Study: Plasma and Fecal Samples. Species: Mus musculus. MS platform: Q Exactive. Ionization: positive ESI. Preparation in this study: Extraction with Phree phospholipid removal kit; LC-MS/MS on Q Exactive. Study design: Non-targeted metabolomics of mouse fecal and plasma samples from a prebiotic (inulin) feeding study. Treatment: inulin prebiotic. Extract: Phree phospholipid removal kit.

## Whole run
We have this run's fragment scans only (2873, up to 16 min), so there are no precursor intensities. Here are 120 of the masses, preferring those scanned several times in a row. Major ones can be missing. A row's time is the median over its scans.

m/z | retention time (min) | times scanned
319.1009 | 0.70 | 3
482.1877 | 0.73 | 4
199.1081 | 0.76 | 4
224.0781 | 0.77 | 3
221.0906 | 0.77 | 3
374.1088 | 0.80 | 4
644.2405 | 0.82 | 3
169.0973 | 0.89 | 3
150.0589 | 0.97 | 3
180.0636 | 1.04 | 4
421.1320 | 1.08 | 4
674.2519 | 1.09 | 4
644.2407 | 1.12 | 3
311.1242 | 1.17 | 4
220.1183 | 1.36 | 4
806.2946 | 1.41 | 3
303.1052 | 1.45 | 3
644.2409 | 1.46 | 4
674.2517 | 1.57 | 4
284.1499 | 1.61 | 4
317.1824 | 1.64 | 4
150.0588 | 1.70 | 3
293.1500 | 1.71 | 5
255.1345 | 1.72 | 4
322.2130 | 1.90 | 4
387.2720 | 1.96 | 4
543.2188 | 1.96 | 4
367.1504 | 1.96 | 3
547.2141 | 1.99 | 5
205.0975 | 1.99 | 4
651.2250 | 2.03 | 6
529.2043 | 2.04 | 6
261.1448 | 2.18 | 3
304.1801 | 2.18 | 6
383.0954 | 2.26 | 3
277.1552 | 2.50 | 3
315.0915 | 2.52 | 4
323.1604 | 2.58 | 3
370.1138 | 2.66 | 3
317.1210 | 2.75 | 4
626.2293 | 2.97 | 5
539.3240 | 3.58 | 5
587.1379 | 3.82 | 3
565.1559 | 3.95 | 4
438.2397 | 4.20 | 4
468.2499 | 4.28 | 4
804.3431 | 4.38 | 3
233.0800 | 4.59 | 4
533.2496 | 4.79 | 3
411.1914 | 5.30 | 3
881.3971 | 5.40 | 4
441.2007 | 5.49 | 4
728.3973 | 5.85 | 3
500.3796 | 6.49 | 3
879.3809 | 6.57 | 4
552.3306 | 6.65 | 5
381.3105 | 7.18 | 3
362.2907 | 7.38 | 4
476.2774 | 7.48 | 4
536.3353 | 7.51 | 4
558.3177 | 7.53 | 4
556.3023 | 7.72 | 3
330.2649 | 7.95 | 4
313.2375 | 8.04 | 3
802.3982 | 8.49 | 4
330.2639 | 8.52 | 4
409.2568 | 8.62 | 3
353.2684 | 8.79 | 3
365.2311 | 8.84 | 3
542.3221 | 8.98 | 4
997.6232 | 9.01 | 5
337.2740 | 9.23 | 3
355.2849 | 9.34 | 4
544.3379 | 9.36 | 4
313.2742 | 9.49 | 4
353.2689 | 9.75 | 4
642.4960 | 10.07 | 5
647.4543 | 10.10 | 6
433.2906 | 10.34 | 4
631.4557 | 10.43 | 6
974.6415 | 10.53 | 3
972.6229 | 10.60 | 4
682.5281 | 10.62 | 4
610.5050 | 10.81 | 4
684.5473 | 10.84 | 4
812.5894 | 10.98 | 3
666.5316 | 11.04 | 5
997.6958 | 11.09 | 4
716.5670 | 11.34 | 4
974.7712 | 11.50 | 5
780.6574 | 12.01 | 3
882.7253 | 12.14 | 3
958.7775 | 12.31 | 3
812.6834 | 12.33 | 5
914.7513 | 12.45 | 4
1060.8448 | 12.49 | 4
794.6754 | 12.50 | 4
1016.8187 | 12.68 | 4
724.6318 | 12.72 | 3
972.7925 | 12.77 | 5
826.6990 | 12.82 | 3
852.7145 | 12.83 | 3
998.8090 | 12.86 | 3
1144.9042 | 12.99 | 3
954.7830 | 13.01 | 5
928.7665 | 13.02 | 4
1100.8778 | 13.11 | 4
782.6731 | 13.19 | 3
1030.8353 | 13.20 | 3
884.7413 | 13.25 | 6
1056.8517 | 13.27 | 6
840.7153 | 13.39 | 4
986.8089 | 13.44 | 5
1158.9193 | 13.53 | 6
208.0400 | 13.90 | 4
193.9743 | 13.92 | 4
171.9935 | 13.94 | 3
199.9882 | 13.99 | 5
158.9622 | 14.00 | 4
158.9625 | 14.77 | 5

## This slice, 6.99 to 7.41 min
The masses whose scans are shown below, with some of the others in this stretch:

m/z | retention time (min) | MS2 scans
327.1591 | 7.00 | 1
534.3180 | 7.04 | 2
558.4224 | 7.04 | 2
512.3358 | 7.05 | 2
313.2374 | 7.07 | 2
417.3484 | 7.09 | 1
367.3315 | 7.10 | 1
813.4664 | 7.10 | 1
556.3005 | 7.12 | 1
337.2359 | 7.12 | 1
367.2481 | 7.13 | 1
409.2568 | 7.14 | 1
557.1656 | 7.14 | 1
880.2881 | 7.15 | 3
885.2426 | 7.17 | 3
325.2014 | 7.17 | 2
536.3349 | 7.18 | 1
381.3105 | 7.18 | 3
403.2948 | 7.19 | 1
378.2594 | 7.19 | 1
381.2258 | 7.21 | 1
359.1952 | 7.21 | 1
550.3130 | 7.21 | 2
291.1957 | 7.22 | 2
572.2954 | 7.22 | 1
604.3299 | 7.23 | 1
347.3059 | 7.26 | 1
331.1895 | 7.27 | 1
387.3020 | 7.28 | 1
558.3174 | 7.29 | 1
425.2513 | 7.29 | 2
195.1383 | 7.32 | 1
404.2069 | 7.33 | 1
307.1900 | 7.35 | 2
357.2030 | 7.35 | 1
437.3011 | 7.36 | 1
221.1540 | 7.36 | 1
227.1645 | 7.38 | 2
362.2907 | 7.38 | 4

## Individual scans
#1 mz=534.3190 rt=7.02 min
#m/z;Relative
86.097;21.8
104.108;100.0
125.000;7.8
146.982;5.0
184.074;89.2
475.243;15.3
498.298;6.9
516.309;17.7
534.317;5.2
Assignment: Probably PC 18:2, C26H48NO8P, as [M+H]+. Estimated probability 0.87.
Annotated peaks: 534.317 precursor; 516.309 C26H47NO7P+ (H2O lost); 498.298 C26H45NO6P+ (2 H2O lost); 184.074 C5H15NO4P+; 125.000 C2H6O4P+; 104.108 C5H14NO+; 86.097 C5H12N+

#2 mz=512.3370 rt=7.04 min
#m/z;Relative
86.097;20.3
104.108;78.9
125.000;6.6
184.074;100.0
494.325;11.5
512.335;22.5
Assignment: Tentatively the lipid LPC 16:0;O (C24H50NO8P, [M+H]+). Estimated probability 0.99.
Annotated peaks: 512.335 precursor; 494.325 C24H49NO7P+ (H2O lost); 184.074 C5H15NO4P+; 125.000 C2H6O4P+; 104.108 C5H14NO+; 86.097 C5H12N+

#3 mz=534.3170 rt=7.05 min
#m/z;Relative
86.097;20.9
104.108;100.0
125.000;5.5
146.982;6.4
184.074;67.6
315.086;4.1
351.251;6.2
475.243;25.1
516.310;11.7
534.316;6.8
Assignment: Appears at about the same time as scan 2, and together they fit one molecule, C24H50NO8P, as [M+H]+ there and [M+Na]+ here. Without that clue: Probably PC 18:2, C26H48NO8P, as [M+H]+. Estimated probability 0.86.
Annotated peaks: 534.316 precursor; 516.310 C26H47NO7P+ (H2O lost); 184.074 C5H15NO4P+; 125.000 C2H6O4P+; 104.108 C5H14NO+; 86.097 C5H12N+

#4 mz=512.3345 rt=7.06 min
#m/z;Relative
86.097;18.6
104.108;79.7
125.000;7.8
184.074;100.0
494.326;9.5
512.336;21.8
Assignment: Tentatively the lipid LPC 16:0;O (C24H50NO8P, [M+H]+). Estimated probability 0.99.
Annotated peaks: 512.336 precursor; 494.326 C24H49NO7P+ (H2O lost); 184.074 C5H15NO4P+; 125.000 C2H6O4P+; 104.108 C5H14NO+; 86.097 C5H12N+

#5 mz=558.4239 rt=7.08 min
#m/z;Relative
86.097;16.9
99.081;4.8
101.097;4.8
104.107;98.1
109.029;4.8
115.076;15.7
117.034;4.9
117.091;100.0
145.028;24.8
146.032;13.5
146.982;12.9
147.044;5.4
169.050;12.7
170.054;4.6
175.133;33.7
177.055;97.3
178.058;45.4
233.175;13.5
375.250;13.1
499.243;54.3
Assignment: Ion formula probably C27H60NO10+. A better scan would help confirm this. Estimated probability 0.68.
Annotated peaks: 233.175 C12H25O4+; 177.055 C10H9O3+; 175.133 C9H19O3+; 169.050 C8H9O4+; 147.044 C9H7O2+; 145.028 C9H5O2+; 117.091 C6H13O2+; 117.034 C8H5O+; 115.076 C6H11O2+; 109.029 C6H5O2+; 101.097 C6H13O+; 99.081 C6H11O+

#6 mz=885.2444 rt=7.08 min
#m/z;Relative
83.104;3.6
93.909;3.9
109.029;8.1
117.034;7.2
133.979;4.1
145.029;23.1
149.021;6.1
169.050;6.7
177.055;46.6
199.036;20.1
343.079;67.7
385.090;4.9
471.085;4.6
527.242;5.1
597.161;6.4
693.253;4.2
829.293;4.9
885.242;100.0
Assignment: [M+Na]+ of C40H46O21; a weak lead is COc1cc(C=CC(=O)OCC2OC(COC(C)=O)(OC3OC(COC(C)=O)C(O)C(OC(C)=O)C3OC(C)=O)C(OC(=O)C=Cc3ccc(O)c(OC)c3)C2O)ccc1O or something close to it. Estimated probability 0.53. Class: Carboxylic acids and derivatives.
Annotated peaks: 885.242 precursor; 385.090 C18H18NaO8+; 343.079 C16H16NaO7+; 199.036 C10H8NaO3+; 177.055 C10H9O3+; 169.050 C8H9O4+; 149.021 C6H6NaO3+; 145.029 C9H5O2+; 117.034 C8H5O+; 109.029 C6H5O2+

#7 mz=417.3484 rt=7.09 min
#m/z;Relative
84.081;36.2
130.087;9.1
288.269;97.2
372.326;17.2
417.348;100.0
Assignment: Neutral losses: CH3NO to 372.326. Formula candidates: C26H45N2O2+ 0.89. Top candidate: [M+H]+ of C26H44N2O2. If C26H45N2O2+: assigned ions: 372.326 C25H42NO+, 288.269 C20H34N+, 130.087 C6H12NO2+, 84.081 C5H10N+. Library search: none.

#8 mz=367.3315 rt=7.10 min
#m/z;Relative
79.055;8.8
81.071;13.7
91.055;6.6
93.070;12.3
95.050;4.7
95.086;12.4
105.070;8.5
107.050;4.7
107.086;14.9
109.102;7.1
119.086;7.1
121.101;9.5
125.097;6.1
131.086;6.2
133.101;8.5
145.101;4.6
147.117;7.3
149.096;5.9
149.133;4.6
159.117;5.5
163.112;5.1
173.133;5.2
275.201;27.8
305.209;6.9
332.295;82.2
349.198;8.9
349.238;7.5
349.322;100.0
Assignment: Ion formula probably C22H43N2O2+. Estimated probability 0.89.
Annotated peaks: 349.322 C22H41N2O+ (H2O lost); 332.295 C22H38NO+ (H2O + NH3 lost); 173.133 C13H17+; 163.112 C11H15O+; 159.117 C12H15+; 149.133 C11H17+; 149.096 C10H13O+; 147.117 C11H15+; 145.101 C11H13+; 133.101 C10H13+; 131.086 C10H11+; 125.097 C8H13O+; 121.101 C9H13+; 119.086 C9H11+; 109.102 C8H13+; 107.086 C8H11+; 107.050 C7H7O+; 105.070 C8H9+; 95.086 C7H11+; 95.050 C6H7O+; 93.070 C7H9+; 91.055 C7H7+; 81.071 C6H9+; 79.055 C6H7+

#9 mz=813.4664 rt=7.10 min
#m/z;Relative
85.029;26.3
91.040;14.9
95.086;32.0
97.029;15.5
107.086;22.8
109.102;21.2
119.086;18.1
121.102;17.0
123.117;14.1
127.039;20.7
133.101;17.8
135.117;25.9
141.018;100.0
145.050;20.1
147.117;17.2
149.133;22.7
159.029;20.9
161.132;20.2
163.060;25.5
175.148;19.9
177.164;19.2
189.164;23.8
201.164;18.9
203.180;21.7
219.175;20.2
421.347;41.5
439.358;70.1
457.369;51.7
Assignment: The ion is C42H69O15+. Estimated probability 1.00.
Annotated peaks: 457.369 C30H49O3+; 439.358 C30H47O2+; 421.347 C30H45O+; 219.175 C15H23O+; 203.180 C15H23+; 201.164 C15H21+; 189.164 C14H21+; 177.164 C13H21+; 175.148 C13H19+; 163.060 C6H11O5+; 161.132 C12H17+; 159.029 C6H7O5+; 149.133 C11H17+; 147.117 C11H15+; 145.050 C6H9O4+; 141.018 C6H5O4+; 135.117 C10H15+; 133.101 C10H13+; 127.039 C6H7O3+; 123.117 C9H15+; 121.102 C9H13+; 119.086 C9H11+; 109.102 C8H13+; 107.086 C8H11+; 97.029 C5H5O2+; 95.086 C7H11+; 91.040 C3H7O3+; 85.029 C4H5O2+

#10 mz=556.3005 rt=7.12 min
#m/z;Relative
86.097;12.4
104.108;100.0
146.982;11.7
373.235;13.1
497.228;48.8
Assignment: Comes out with scan 1, and the two masses fit one molecule, C26H48NO8P, as [M+H]+ there and [M+Na]+ here. So this ion is probably C26H48NNaO8P+.
Annotated peaks: 497.228 C23H39NaO8P+ (C3H9N lost); 146.982 C2H5NaO4P+; 104.108 C5H14NO+; 86.097 C5H12N+
Structure candidates for C26H48NO8P [M+Na]+, most likely first: CCCCCc1oc(CCCCCCC(=O)OCC(O)COP(=O)([O-])OCC[N+](C)(C)C)c(C)c1C (in silico): 0.12; CCCCCc1oc(CCCCCCC(=O)OC(CO)COP(=O)([O-])OCC[N+](C)(C)C)c(C)c1C (in silico): 0.05; something else: 0.83

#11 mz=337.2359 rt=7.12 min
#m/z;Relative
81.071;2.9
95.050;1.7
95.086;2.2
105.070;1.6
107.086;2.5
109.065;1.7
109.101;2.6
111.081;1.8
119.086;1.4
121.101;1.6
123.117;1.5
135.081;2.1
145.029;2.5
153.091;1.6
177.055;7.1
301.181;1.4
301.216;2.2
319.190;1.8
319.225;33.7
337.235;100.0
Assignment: Neutral losses: H2O to 319.225. Low-mass fragments fit 111.081 C7H11O+, 109.101 C8H13+, 107.086 C8H11+, 95.086 C7H11+, 81.071 C6H9+. Formula candidates: C18H34NaO4+ 0.24. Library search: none.

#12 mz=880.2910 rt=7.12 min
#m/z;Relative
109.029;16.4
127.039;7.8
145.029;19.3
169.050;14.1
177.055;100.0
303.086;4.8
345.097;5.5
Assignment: Elutes with scan 6, and the two masses fit one molecule, C40H46O21, as [M+Na]+ there and [M+NH4]+ here. [M+NH4]+ of C40H46O21; a weak lead is COc1cc(C=CC(=O)OCC2OC(COC(C)=O)(OC3OC(COC(C)=O)C(O)C(OC(C)=O)C3OC(C)=O)C(OC(=O)C=Cc3ccc(O)c(OC)c3)C2O)ccc1O or something close to it. Estimated probability 0.53. Class: Carboxylic acids and derivatives.
Annotated peaks: 345.097 C18H17O7+; 303.086 C16H15O6+; 177.055 C10H9O3+; 169.050 C8H9O4+; 145.029 C9H5O2+; 127.039 C6H7O3+; 109.029 C6H5O2+

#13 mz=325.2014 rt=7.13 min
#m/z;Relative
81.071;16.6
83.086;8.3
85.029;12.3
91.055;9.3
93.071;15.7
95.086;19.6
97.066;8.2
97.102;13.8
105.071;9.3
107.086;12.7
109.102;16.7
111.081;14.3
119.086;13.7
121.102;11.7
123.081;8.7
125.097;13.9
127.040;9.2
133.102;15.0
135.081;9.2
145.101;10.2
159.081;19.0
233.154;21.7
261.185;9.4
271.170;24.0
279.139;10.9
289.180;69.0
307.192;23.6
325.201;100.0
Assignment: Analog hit: FA 18:2;O3 | [M+H-H2O]+ | delta +13.9793 | +O -H2. (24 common, 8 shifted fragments) Ion formula C18H29O5+. Treat the relationship as a lead only.
Annotated peaks: 325.201 precursor; 307.192 C18H27O4+ (H2O lost); 289.180 C18H25O3+ (2 H2O lost); 271.170 C18H23O2+ (3 H2O lost); 159.081 C11H11O+; 145.101 C11H13+ (C7H16O5 lost); 135.081 C9H11O+ (C9H18O4 lost); 133.102 C10H13+ (C8H16O5 lost); 125.097 C8H13O+; 123.081 C8H11O+; 121.102 C9H13+; 119.086 C9H11+; 111.081 C7H11O+; 109.102 C8H13+; 107.086 C8H11+; 105.071 C8H9+; 97.102 C7H13+; 97.066 C6H9O+; 95.086 C7H11+; 93.071 C7H9+; 91.055 C7H7+; 83.086 C6H11+; 81.071 C6H9+

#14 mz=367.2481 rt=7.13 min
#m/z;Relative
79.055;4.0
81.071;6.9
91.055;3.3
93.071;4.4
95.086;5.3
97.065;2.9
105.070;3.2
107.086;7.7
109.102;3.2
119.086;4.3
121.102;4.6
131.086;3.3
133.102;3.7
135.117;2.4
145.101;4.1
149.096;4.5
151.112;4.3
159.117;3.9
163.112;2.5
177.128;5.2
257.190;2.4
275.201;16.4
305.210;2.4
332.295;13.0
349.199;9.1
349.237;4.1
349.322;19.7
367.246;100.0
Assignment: Neutral losses: H2O to 349.237. Low-mass fragments fit 159.117 C12H15+, 145.101 C11H13+, 135.117 C10H15+, 133.102 C10H13+, 131.086 C10H11+, 121.102 C9H13+, 119.086 C9H11+, 109.102 C8H13+, 107.086 C8H11+, 105.070 C8H9+, 97.065 C6H9O+, 95.086 C7H11+, 93.071 C7H9+, 91.055 C7H7+, 81.071 C6H9+, 79.055 C6H7+. Often a marker: 91.055 (benzyl or tropylium); isomers are possible. Formula: undetermined. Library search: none.

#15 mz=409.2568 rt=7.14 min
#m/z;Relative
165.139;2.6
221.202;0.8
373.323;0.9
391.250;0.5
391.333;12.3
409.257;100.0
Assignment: Ion formula probably C21H38NaO6+. This ion alone may not settle the call.

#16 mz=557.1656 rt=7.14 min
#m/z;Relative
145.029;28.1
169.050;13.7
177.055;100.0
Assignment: The ion is C28H29O12+. Estimated probability 0.91. Class: Cinnamic acids and derivatives.
Annotated peaks: 177.055 C10H9O3+; 169.050 C8H9O4+; 145.029 C9H5O2+

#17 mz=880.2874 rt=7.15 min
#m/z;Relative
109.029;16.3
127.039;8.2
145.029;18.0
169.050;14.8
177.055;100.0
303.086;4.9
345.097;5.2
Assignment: Elutes with scan 6, and together they fit one molecule, C40H46O21, as [M+Na]+ there and [M+NH4]+ here. [M+NH4]+ of C40H46O21; a weak lead is COc1cc(C=CC(=O)OCC2OC(COC(C)=O)(OC3OC(COC(C)=O)C(O)C(OC(C)=O)C3OC(C)=O)C(OC(=O)C=Cc3ccc(O)c(OC)c3)C2O)ccc1O or something close to it. Estimated probability 0.53. Class: Carboxylic acids and derivatives.
Annotated peaks: 345.097 C18H17O7+; 303.086 C16H15O6+; 177.055 C10H9O3+; 169.050 C8H9O4+; 145.029 C9H5O2+; 127.039 C6H7O3+; 109.029 C6H5O2+

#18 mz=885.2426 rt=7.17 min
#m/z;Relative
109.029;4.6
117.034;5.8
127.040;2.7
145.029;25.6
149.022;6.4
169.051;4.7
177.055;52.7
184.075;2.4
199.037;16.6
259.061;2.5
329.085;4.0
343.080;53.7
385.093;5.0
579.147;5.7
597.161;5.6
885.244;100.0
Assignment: [M+Na]+ of C40H46O21; a weak lead is COc1cc(C=CC(=O)OCC2OC(COC(C)=O)(OC3OC(COC(C)=O)C(OC(C)=O)C(O)C3OC(C)=O)C(OC(=O)C=Cc3ccc(O)c(OC)c3)C2O)ccc1O or something close to it. Estimated probability 0.53. Class: Carboxylic acids and derivatives.
Annotated peaks: 885.244 precursor; 579.147 C28H28NaO12+; 385.093 C20H17O8+; 343.080 C16H16NaO7+; 329.085 C12H18NaO9+; 259.061 C14H11O5+; 199.037 C10H8NaO3+; 177.055 C10H9O3+; 169.051 C8H9O4+; 149.022 C6H6NaO3+; 145.029 C9H5O2+; 127.040 C6H7O3+; 117.034 C8H5O+; 109.029 C6H5O2+

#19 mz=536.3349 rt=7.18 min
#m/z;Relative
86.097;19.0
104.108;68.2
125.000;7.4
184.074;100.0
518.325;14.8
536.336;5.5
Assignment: Tentatively the lipid LPC 18:2;O (C26H50NO8P, [M+H]+). Estimated probability 0.95.
Annotated peaks: 536.336 precursor; 518.325 C26H49NO7P+ (H2O lost); 184.074 C5H15NO4P+; 125.000 C2H6O4P+; 104.108 C5H14NO+; 86.097 C5H12N+

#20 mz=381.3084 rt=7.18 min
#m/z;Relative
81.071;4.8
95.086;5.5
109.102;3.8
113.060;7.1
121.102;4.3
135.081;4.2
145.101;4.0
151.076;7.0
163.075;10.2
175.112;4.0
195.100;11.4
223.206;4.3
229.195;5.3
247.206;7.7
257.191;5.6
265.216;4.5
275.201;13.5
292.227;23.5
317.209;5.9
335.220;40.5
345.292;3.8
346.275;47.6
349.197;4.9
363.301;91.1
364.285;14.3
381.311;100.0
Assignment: Low-mass fragments fit 113.060 C6H9O2+, 95.086 C7H11+, 81.071 C6H9+. Formula: undetermined. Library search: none.

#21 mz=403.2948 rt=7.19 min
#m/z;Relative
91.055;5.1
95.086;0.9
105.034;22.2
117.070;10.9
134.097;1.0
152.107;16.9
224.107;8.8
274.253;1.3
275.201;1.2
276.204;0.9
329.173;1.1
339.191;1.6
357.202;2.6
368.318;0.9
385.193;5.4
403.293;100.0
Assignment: The ion is C22H40N2NaO3+. This ion alone may not settle the call. Estimated probability 0.96.
Annotated peaks: 403.293 precursor; 275.201 C18H27O2+; 274.253 C19H32N+ (C3H8NNaO3 lost); 152.107 C9H14NO+; 134.097 C9H12N+; 117.070 C9H9+; 105.034 C7H5O+; 95.086 C7H11+; 91.055 C7H7+

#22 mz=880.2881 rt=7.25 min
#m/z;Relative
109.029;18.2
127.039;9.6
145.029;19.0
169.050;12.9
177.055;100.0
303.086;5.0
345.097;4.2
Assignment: Appears at about the same time as scan 6, and the two masses fit one molecule, C40H46O21, as [M+Na]+ there and [M+NH4]+ here. [M+NH4]+ of C40H46O21; a weak lead is COc1cc(C=CC(=O)OCC2OC(COC(C)=O)(OC3OC(COC(C)=O)C(O)C(OC(C)=O)C3OC(C)=O)C(OC(=O)C=Cc3ccc(O)c(OC)c3)C2O)ccc1O or something close to it. Estimated probability 0.53. Class: Carboxylic acids and derivatives.
Annotated peaks: 345.097 C18H17O7+; 303.086 C16H15O6+; 177.055 C10H9O3+; 169.050 C8H9O4+; 145.029 C9H5O2+; 127.039 C6H7O3+; 109.029 C6H5O2+

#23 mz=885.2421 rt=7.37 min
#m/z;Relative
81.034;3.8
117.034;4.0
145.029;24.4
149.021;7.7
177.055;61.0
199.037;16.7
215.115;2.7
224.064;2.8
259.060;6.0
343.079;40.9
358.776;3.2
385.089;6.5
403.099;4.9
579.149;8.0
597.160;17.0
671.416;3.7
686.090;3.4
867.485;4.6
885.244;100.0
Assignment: [M+Na]+ of C40H46O21; a weak lead is COc1cc(C=CC(=O)OCC2OC(COC(C)=O)(OC3OC(COC(C)=O)C(O)C(OC(C)=O)C3OC(C)=O)C(OC(=O)C=Cc3ccc(O)c(OC)c3)C2O)ccc1O or something close to it. Estimated probability 0.53. Class: Carboxylic acids and derivatives.
Annotated peaks: 885.244 precursor; 403.099 C27H15O4+; 385.089 C18H18NaO8+; 343.079 C16H16NaO7+; 199.037 C10H8NaO3+; 177.055 C10H9O3+; 149.021 C6H6NaO3+; 145.029 C9H5O2+; 117.034 C8H5O+; 81.034 C5H5O+

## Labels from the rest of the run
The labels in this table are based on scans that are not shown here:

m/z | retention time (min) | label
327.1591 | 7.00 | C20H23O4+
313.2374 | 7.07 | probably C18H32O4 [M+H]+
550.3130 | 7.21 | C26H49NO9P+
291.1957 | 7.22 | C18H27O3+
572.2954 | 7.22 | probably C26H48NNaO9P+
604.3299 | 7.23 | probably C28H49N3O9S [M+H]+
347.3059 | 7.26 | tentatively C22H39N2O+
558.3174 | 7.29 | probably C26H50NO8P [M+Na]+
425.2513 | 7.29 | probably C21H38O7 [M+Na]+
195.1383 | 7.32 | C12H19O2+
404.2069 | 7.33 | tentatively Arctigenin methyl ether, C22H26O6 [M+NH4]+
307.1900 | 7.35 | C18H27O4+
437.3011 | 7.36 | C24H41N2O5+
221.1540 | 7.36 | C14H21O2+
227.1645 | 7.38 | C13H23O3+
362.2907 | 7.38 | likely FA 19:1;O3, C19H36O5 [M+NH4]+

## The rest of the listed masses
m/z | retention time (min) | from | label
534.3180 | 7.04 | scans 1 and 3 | likely PC 18:2, C26H48NO8P [M+H]+
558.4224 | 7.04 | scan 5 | tentatively C27H60NO10+
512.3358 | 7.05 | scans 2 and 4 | tentatively LPC 16:0;O, C24H50NO8P [M+H]+
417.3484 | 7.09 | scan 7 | unknown
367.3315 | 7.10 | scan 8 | tentatively C22H43N2O2+
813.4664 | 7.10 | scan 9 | C42H69O15+
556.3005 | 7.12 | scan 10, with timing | probably [M+Na]+ of the molecule that gives 534.3180 (likely PC 18:2)
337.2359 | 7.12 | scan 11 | unknown
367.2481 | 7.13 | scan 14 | unknown
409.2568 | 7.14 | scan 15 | tentatively C21H38NaO6+
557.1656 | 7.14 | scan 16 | C28H29O12+
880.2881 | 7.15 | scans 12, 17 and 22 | tentatively COc1cc(C=CC(=O)OCC2OC(COC(C)=O)(OC3OC(COC(C)=O)C(O)C(OC(C)=O)C3OC(C)=O)C(OC(=O)C=Cc3ccc(O)c(OC)c3)C2O)ccc1O or an isomer, C40H46O21 [M+NH4]+
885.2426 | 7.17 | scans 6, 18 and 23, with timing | probably [M+Na]+ of the molecule that gives 880.2881 (C40H46O21)
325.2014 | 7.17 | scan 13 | C18H29O5+
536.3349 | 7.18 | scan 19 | tentatively LPC 18:2;O, C26H50NO8P [M+H]+
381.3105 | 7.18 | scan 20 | unknown
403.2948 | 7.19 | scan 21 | probably C22H40N2NaO3+
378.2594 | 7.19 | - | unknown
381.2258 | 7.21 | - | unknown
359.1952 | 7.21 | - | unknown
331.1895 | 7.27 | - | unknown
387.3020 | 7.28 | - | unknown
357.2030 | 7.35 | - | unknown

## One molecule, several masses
- At 7.04 min, 2 masses probably come from one molecule, likely PC 18:2 (C26H48NO8P): 534.3180 [M+H]+ and 556.3005 [M+Na]+.
- At 7.15 min, 2 masses probably come from one molecule, tentatively COc1cc(C=CC(=O)OCC2OC(COC(C)=O)(OC3OC(COC(C)=O)C(O)C(OC(C)=O)C3OC(C)=O)C(OC(=O)C=Cc3ccc(O)c(OC)c3)C2O)ccc1O or an isomer (C40H46O21): 880.2881 [M+NH4]+ and 885.2426 [M+Na]+.